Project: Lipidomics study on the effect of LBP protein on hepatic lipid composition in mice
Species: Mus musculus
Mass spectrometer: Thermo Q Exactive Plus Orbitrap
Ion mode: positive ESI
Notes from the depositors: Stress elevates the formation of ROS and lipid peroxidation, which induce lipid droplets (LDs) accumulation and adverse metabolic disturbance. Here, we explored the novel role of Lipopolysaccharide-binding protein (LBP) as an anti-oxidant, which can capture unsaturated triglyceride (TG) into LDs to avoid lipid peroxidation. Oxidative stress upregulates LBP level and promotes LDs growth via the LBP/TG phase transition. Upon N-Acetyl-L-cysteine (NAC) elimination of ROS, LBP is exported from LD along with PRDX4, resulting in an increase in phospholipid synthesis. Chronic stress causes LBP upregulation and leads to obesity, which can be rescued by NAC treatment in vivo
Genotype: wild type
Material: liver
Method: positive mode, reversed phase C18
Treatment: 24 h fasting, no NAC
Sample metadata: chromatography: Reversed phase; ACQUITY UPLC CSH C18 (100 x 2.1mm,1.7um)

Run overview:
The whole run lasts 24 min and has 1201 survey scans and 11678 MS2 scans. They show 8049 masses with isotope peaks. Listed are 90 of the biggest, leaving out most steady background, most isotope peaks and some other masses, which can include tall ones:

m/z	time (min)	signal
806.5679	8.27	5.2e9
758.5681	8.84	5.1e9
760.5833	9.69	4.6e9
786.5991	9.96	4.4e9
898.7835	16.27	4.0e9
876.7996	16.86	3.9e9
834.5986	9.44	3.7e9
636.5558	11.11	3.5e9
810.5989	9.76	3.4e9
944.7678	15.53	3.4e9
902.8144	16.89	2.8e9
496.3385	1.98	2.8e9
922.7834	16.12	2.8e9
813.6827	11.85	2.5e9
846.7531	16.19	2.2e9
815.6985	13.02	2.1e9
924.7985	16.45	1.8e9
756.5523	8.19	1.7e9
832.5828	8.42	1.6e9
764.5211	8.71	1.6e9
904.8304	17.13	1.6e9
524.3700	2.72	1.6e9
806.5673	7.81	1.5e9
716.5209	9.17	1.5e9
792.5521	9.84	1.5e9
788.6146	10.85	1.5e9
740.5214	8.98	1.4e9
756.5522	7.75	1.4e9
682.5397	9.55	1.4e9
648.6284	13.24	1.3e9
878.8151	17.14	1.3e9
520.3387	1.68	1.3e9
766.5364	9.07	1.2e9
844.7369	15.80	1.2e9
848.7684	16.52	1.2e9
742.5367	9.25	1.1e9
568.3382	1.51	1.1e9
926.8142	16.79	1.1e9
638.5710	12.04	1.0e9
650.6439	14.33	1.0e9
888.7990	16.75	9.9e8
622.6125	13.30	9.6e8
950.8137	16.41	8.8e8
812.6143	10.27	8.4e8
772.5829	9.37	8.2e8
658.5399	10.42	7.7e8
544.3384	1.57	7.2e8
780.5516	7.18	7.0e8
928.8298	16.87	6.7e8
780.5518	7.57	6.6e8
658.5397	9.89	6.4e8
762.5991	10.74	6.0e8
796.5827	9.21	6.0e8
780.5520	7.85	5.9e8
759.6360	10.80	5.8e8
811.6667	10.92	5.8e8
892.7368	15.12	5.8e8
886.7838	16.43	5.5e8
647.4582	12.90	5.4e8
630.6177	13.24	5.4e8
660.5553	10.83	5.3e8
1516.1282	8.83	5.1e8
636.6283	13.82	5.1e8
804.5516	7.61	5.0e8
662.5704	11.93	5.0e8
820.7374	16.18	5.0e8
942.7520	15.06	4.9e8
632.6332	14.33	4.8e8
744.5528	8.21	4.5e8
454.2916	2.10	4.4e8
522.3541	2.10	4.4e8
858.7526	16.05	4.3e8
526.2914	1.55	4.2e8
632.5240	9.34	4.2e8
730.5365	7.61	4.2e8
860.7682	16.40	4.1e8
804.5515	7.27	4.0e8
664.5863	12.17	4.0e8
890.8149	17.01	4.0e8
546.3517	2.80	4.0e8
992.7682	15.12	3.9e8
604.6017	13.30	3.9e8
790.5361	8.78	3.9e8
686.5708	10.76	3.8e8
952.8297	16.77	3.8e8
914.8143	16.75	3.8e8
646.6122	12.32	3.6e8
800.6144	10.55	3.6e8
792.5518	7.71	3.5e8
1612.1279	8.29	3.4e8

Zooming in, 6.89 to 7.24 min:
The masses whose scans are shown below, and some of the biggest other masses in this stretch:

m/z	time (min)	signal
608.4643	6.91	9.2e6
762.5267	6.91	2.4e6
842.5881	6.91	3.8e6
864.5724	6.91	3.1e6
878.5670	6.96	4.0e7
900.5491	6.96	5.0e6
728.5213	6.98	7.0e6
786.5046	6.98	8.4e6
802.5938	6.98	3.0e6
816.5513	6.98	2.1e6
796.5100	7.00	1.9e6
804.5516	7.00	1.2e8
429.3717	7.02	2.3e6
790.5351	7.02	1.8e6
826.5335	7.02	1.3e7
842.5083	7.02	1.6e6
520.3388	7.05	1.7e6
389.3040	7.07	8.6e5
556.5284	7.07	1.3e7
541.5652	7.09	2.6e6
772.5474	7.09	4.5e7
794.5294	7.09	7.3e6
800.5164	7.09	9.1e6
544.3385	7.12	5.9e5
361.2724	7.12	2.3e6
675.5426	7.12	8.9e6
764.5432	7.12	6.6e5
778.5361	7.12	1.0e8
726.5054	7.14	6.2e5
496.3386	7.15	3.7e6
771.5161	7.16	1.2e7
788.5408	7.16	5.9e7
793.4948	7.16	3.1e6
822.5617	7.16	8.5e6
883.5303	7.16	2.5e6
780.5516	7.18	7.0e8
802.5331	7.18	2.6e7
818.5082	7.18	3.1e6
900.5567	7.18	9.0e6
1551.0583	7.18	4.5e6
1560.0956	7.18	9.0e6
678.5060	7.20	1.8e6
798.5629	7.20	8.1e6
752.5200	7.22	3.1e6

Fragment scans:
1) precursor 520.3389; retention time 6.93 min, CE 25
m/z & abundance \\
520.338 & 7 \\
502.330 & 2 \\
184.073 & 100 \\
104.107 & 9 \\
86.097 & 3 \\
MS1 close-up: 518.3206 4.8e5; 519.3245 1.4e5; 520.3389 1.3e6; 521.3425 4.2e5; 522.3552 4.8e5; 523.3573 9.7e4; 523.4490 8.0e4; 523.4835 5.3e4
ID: LPC 18:2, C26H50NO7P, [M+H]+; lysophosphatidylcholine by its class-specific fragments.
Peak assignments:
  m/z 520.338 C26H51NO7P+ precursor
  m/z 184.073 C5H15NO4P+
  m/z 104.107 C5H14NO+

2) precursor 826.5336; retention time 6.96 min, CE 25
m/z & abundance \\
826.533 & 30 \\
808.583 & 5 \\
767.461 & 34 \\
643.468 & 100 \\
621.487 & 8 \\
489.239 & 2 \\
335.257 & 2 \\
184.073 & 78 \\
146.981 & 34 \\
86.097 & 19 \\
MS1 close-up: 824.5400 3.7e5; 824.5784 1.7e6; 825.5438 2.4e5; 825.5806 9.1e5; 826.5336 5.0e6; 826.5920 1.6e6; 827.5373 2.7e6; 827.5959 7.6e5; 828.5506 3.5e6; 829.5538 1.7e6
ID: Ion C46H78NNaO8P+, likely [M+Na]+ of C46H78NO8P; structure open. Confidence 0.92. Likely class: Glycerophospholipids. This scan alone may not settle the call.
Peak assignments:
  m/z 826.533 C46H78NNaO8P+ precursor
  m/z 767.461 C43H69NaO8P+ (C3H9N lost)
  m/z 146.981 C2H5NaO4P+
  m/z 86.097 C5H12N+

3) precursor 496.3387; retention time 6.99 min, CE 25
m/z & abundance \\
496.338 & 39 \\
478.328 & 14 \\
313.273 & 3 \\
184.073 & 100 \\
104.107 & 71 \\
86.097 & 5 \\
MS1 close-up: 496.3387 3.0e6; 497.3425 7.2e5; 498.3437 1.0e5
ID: lysophosphatidylcholine; LPC 16:0; C24H50NO7P; [M+H]+. Branching and the place of the chain on the backbone are not determined.
Peak assignments:
  m/z 496.338 C24H51NO7P+ precursor
  m/z 184.073 C5H15NO4P+
  m/z 104.107 C5H14NO+
  m/z 86.097 C5H12N+

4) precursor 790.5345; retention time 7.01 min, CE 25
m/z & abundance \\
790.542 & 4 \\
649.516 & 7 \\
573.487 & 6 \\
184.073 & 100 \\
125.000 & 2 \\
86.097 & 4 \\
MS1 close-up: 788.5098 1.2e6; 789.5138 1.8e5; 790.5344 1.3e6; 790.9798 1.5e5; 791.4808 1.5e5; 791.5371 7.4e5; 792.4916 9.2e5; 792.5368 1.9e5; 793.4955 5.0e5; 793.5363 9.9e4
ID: Ion formula C45H77NO8P+; adduct and structure open. Confidence 1.00. Likely class: Glycerophospholipids.
Peak assignments:
  m/z 790.542 C45H77NO8P+ precursor
  m/z 573.487 C37H65O4+
  m/z 184.073 C5H15NO4P+
  m/z 86.097 C5H12N+

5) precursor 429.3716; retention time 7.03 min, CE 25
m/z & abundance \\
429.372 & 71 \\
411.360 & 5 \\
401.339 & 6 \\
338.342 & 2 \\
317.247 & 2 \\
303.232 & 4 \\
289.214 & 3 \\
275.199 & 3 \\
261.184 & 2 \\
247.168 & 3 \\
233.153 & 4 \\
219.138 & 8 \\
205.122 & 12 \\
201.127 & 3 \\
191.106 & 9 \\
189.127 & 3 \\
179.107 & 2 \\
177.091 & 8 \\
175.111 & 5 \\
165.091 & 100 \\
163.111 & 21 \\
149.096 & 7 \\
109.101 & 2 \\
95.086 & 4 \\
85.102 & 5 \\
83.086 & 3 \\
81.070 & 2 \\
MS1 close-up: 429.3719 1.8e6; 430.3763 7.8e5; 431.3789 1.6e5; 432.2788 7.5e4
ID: Ion formula C29H49O2+; adduct and structure open. Confidence 0.99. Likely class: Prenol lipids.
Peak assignments:
  m/z 429.372 C29H49O2+ precursor
  m/z 233.153 C15H21O2+
  m/z 219.138 C14H19O2+
  m/z 205.122 C13H17O2+
  m/z 191.106 C12H15O2+
  m/z 177.091 C11H13O2+
  m/z 175.111 C12H15O+
  m/z 165.091 C10H13O2+
  m/z 163.111 C11H15O+
  m/z 149.096 C10H13O+
  m/z 85.102 C6H13+

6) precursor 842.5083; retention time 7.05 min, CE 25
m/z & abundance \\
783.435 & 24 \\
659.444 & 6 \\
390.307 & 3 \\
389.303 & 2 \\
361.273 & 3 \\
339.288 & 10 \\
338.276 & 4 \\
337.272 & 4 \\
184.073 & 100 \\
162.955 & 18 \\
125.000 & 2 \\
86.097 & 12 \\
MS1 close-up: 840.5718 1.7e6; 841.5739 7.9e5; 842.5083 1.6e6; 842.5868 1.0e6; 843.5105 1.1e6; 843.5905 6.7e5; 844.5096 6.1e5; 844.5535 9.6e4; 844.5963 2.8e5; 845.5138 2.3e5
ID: Comes out with scan 2, and together they fit one molecule, C46H78NO8P, as [M+Na]+ there and [M+K]+ here. [M+K]+ of PC 38:7, C46H78NO8P. Another ion of the same compound would help confirm this. Confidence 0.92.
Peak assignments:
  m/z 783.435 C43H69KO8P+ (C3H9N lost)
  m/z 162.955 C2H5KO4P+
  m/z 86.097 C5H12N+

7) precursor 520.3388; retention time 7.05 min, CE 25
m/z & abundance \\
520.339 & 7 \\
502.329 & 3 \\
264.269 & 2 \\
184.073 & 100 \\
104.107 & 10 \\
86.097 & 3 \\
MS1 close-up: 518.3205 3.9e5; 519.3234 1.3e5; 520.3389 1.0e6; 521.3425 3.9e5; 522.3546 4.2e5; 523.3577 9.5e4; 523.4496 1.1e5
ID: [M+H]+ of LPC 18:2, C26H50NO7P (rule-based lipid annotation). The chain is known only by its carbons and double bonds.
Peak assignments:
  m/z 520.339 C26H51NO7P+ precursor
  m/z 184.073 C5H15NO4P+
  m/z 104.107 C5H14NO+

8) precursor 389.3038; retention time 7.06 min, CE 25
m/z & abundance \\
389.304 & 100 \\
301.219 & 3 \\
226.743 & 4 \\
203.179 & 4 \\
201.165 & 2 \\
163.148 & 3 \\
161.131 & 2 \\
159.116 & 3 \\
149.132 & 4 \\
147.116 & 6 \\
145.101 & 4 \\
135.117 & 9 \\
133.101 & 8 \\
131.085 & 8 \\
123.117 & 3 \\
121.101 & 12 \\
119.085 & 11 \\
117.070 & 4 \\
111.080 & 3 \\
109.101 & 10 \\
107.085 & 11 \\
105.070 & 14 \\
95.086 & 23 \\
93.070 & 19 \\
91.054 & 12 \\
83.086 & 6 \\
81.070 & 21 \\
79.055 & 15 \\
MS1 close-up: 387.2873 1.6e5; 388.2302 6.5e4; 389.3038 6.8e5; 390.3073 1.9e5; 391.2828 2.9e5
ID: Ion formula C25H41O3+; adduct and structure open. Confidence 1.00.
Peak assignments:
  m/z 389.304 C25H41O3+ precursor
  m/z 203.179 C15H23+
  m/z 201.165 C15H21+
  m/z 163.148 C12H19+
  m/z 149.132 C11H17+
  m/z 147.116 C11H15+
  m/z 145.101 C11H13+
  m/z 135.117 C10H15+
  m/z 133.101 C10H13+
  m/z 131.085 C10H11+
  m/z 123.117 C9H15+
  m/z 121.101 C9H13+
  m/z 119.085 C9H11+
  m/z 117.070 C9H9+
  m/z 111.080 C7H11O+
  m/z 109.101 C8H13+
  m/z 107.085 C8H11+
  m/z 105.070 C8H9+
  m/z 95.086 C7H11+
  m/z 93.070 C7H9+
  m/z 91.054 C7H7+
  m/z 83.086 C6H11+
  m/z 81.070 C6H9+
  m/z 79.055 C6H7+

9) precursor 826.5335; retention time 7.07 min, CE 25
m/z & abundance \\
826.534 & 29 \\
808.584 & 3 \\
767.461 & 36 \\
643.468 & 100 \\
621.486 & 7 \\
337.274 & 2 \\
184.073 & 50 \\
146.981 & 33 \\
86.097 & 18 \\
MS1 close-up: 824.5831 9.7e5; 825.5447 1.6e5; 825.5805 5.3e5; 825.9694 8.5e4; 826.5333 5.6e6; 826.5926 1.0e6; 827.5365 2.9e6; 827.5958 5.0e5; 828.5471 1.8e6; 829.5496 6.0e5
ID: Comes out with scan 6, and the two masses fit one molecule, C46H78NO8P, as [M+K]+ there and [M+Na]+ here. The ion is then C46H78NNaO8P+.
Peak assignments:
  m/z 826.534 C46H78NNaO8P+ precursor
  m/z 767.461 C43H69NaO8P+ (C3H9N lost)
  m/z 146.981 C2H5NaO4P+
  m/z 86.097 C5H12N+

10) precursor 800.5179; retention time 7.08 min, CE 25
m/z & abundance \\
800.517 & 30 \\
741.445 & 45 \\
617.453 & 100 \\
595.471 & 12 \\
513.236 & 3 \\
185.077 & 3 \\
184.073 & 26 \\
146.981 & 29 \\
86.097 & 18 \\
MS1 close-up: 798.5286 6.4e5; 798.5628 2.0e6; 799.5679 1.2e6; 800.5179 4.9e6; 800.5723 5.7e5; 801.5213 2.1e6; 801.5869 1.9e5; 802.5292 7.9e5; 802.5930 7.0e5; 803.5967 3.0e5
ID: Ion C44H76NNaO8P+, likely [M+Na]+ of C44H76NO8P; structure open. Confidence 0.92. Likely class: Glycerophospholipids.
Peak assignments:
  m/z 800.517 C44H76NNaO8P+ precursor
  m/z 741.445 C41H67NaO8P+ (C3H9N lost)
  m/z 146.981 C2H5NaO4P+
  m/z 86.097 C5H12N+

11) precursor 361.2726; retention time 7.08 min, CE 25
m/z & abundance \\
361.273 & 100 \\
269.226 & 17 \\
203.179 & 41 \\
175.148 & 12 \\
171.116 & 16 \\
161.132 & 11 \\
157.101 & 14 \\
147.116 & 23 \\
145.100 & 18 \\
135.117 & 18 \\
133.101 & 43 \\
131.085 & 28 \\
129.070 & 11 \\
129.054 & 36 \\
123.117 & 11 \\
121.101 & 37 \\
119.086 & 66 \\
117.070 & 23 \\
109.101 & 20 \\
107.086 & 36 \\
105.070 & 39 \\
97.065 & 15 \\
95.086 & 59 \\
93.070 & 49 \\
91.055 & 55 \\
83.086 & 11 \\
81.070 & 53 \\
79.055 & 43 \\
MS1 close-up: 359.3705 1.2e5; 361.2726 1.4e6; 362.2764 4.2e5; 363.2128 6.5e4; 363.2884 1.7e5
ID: Ion formula C23H37O3+; adduct and structure open. Confidence 1.00.
Peak assignments:
  m/z 361.273 C23H37O3+ precursor
  m/z 269.226 C20H29+ (C3H8O3 lost)
  m/z 203.179 C15H23+
  m/z 175.148 C13H19+
  m/z 171.116 C13H15+
  m/z 161.132 C12H17+
  m/z 157.101 C12H13+
  m/z 147.116 C11H15+
  m/z 135.117 C10H15+
  m/z 133.101 C10H13+
  m/z 131.085 C10H11+
  m/z 129.070 C10H9+
  m/z 129.054 C6H9O3+
  m/z 123.117 C9H15+
  m/z 121.101 C9H13+
  m/z 119.086 C9H11+
  m/z 117.070 C9H9+
  m/z 109.101 C8H13+
  m/z 107.086 C8H11+
  m/z 105.070 C8H9+
  m/z 97.065 C6H9O+
  m/z 95.086 C7H11+
  m/z 93.070 C7H9+
  m/z 91.055 C7H7+
  m/z 83.086 C6H11+
  m/z 81.070 C6H9+
  m/z 79.055 C6H7+

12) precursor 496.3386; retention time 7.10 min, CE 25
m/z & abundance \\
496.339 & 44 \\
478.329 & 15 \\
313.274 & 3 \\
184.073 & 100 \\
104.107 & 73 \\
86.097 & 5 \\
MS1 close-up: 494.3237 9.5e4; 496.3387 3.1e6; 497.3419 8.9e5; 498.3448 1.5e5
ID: lysophosphatidylcholine; LPC 16:0; C24H50NO7P; [M+H]+.
Peak assignments:
  m/z 496.339 C24H51NO7P+ precursor
  m/z 478.329 C24H49NO6P+ (H2O lost)
  m/z 184.073 C5H15NO4P+
  m/z 104.107 C5H14NO+
  m/z 86.097 C5H12N+

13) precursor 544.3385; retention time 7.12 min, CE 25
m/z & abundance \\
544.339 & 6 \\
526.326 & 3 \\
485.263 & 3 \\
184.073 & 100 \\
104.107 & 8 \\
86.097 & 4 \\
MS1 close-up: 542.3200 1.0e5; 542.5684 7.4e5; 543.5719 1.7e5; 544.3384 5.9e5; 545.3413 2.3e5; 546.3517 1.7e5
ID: Lipid: LPC 20:4 (C28H50NO7P, [M+H]+).
Peak assignments:
  m/z 544.339 C28H51NO7P+ precursor
  m/z 184.073 C5H15NO4P+
  m/z 104.107 C5H14NO+

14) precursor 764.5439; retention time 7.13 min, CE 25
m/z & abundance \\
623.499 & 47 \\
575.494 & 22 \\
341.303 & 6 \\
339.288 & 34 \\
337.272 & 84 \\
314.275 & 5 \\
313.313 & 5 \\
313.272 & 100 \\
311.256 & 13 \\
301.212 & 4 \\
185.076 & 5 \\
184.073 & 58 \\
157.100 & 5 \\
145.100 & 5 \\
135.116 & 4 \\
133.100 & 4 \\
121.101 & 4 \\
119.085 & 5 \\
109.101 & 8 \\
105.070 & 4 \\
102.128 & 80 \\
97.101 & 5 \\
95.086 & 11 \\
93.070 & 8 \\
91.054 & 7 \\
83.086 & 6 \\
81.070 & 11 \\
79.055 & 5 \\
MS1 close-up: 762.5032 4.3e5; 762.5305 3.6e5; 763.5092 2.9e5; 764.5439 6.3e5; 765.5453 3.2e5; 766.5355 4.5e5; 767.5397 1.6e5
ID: Small ions: 109.101 C8H13+, 102.128 C6H16N+, 97.101 C7H13+, 95.086 C7H11+, 93.070 C7H9+, 91.054 C7H7+, 83.086 C6H11+, 81.070 C6H9+.

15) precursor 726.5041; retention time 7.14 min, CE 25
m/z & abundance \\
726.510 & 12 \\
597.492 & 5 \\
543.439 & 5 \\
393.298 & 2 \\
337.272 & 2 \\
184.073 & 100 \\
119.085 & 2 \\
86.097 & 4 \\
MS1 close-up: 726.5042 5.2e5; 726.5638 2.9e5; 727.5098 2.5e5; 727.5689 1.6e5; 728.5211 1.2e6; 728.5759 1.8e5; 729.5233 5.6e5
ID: Fragments are those of a phosphatidylcholine. Mass fits PC 32:4, C40H72NO8P, as [M+H]+.
Peak assignments:
  m/z 726.510 C40H73NO8P+ precursor
  m/z 597.492 C39H65O4+
  m/z 184.073 C5H15NO4P+

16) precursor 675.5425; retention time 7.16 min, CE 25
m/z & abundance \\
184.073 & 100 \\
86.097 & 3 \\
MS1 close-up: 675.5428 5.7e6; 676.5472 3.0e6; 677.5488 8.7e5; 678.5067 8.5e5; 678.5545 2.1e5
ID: Ion C37H76N2O6P+, likely [M+H]+ of C37H75N2O6P; structure open. Confidence 0.96.
Peak assignments:
  m/z 184.073 C5H15NO4P+

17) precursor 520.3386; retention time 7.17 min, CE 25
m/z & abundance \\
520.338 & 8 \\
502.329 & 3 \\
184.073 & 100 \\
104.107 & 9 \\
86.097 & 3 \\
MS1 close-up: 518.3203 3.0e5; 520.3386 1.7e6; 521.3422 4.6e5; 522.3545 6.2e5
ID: Fragments are those of a lysophosphatidylcholine. Mass fits LPC 18:2, C26H50NO7P, as [M+H]+. The chain is known only by its carbons and double bonds.
Peak assignments:
  m/z 520.338 C26H51NO7P+ precursor
  m/z 184.073 C5H15NO4P+
  m/z 104.107 C5H14NO+

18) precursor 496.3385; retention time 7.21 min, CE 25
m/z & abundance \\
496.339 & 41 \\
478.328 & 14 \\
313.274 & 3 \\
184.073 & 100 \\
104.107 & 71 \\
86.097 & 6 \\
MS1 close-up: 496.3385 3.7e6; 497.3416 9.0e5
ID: Lipid: LPC 16:0 (C24H50NO7P, [M+H]+).
Peak assignments:
  m/z 496.339 C24H51NO7P+ precursor
  m/z 478.328 C24H49NO6P+ (H2O lost)
  m/z 184.073 C5H15NO4P+
  m/z 104.107 C5H14NO+
  m/z 86.097 C5H12N+

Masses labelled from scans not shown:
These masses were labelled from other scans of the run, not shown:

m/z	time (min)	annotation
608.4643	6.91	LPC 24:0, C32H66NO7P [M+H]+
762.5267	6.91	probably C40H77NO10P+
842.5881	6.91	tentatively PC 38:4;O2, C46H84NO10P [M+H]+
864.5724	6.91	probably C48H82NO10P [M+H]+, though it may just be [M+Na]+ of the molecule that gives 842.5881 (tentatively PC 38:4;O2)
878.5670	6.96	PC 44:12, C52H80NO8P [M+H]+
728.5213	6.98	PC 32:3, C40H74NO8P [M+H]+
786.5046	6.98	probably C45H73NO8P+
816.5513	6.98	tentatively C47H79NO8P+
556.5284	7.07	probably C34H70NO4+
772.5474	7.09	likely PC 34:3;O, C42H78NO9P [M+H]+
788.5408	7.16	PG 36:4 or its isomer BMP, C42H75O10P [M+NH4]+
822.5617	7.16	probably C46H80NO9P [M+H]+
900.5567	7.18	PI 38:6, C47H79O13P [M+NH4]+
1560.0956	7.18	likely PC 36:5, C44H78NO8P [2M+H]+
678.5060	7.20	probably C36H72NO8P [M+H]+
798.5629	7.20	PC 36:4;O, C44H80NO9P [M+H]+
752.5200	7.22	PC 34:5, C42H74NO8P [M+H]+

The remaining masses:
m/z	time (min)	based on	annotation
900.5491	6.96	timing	probably [M+Na]+ of the molecule that gives 878.5670 (PC 44:12)
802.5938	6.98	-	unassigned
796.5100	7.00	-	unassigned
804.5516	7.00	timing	probably [M+H]+ of the molecule that gives 842.5083 (likely PC 38:7)
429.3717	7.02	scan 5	C29H49O2+
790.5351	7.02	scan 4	C45H77NO8P+
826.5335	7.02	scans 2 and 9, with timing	probably [M+Na]+ of the molecule that gives 842.5083 (likely PC 38:7)
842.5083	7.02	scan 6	likely PC 38:7, C46H78NO8P [M+K]+
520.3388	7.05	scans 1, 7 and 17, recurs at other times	LPC 18:2, C26H50NO7P [M+H]+ (perhaps background, or a peak's tail)
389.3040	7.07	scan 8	C25H41O3+
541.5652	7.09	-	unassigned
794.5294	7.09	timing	probably [M+Na]+ of the molecule that gives 772.5474 (likely PC 34:3;O)
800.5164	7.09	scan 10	probably C44H76NO8P [M+Na]+
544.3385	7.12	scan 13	LPC 20:4, C28H50NO7P [M+H]+
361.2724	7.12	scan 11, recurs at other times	C23H37O3+ (perhaps background, or a peak's tail)
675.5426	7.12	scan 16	probably C37H75N2O6P [M+H]+
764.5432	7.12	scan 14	unassigned
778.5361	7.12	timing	probably [M+H]+ of the molecule that gives 800.5164 (C44H76NO8P)
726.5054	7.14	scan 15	PC 32:4, C40H72NO8P [M+H]+
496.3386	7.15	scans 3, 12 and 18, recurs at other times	LPC 16:0, C24H50NO7P [M+H]+ (perhaps background, or a peak's tail)
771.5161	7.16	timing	probably [M+H]+ of the molecule that gives 788.5408 (PG 36:4 or its isomer BMP)
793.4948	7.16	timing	probably [M+Na]+ of the molecule that gives 788.5408 (PG 36:4 or its isomer BMP)
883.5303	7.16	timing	probably [M+H]+ of the molecule that gives 900.5567 (PI 38:6)
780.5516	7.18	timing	probably [M+H]+ of the molecule that gives 1560.0956 (likely PC 36:5)
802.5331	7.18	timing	probably [M+Na]+ of the molecule that gives 1560.0956 (likely PC 36:5)
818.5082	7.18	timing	probably [M+K]+ of the molecule that gives 1560.0956 (likely PC 36:5)
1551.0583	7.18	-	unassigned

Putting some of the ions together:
- At 6.96 min, 2 masses probably come from one molecule, PC 44:12 (C52H80NO8P): 878.5670 [M+H]+ and 900.5491 [M+Na]+.
- At 7.02 min, 3 masses probably come from one molecule, likely PC 38:7 (C46H78NO8P): 842.5083 [M+K]+, 804.5516 [M+H]+ and 826.5335 [M+Na]+.
- At 7.09 min, 2 masses probably come from one molecule, likely PC 34:3;O (C42H78NO9P): 772.5474 [M+H]+ and 794.5294 [M+Na]+.
- At 7.09 min, 2 masses probably come from one molecule, C44H76NO8P: 800.5164 [M+Na]+ and 778.5361 [M+H]+.
- At 7.16 min, 3 masses probably come from one molecule, PG 36:4 or its isomer BMP (C42H75O10P): 788.5408 [M+NH4]+, 771.5161 [M+H]+ and 793.4948 [M+Na]+.
- At 7.18 min, 2 masses probably come from one molecule, PI 38:6 (C47H79O13P): 900.5567 [M+NH4]+ and 883.5303 [M+H]+.
- At 7.18 min, 4 masses probably come from one molecule, likely PC 36:5 (C44H78NO8P): 1560.0956 [2M+H]+, 780.5516 [M+H]+, 802.5331 [M+Na]+ and 818.5082 [M+K]+.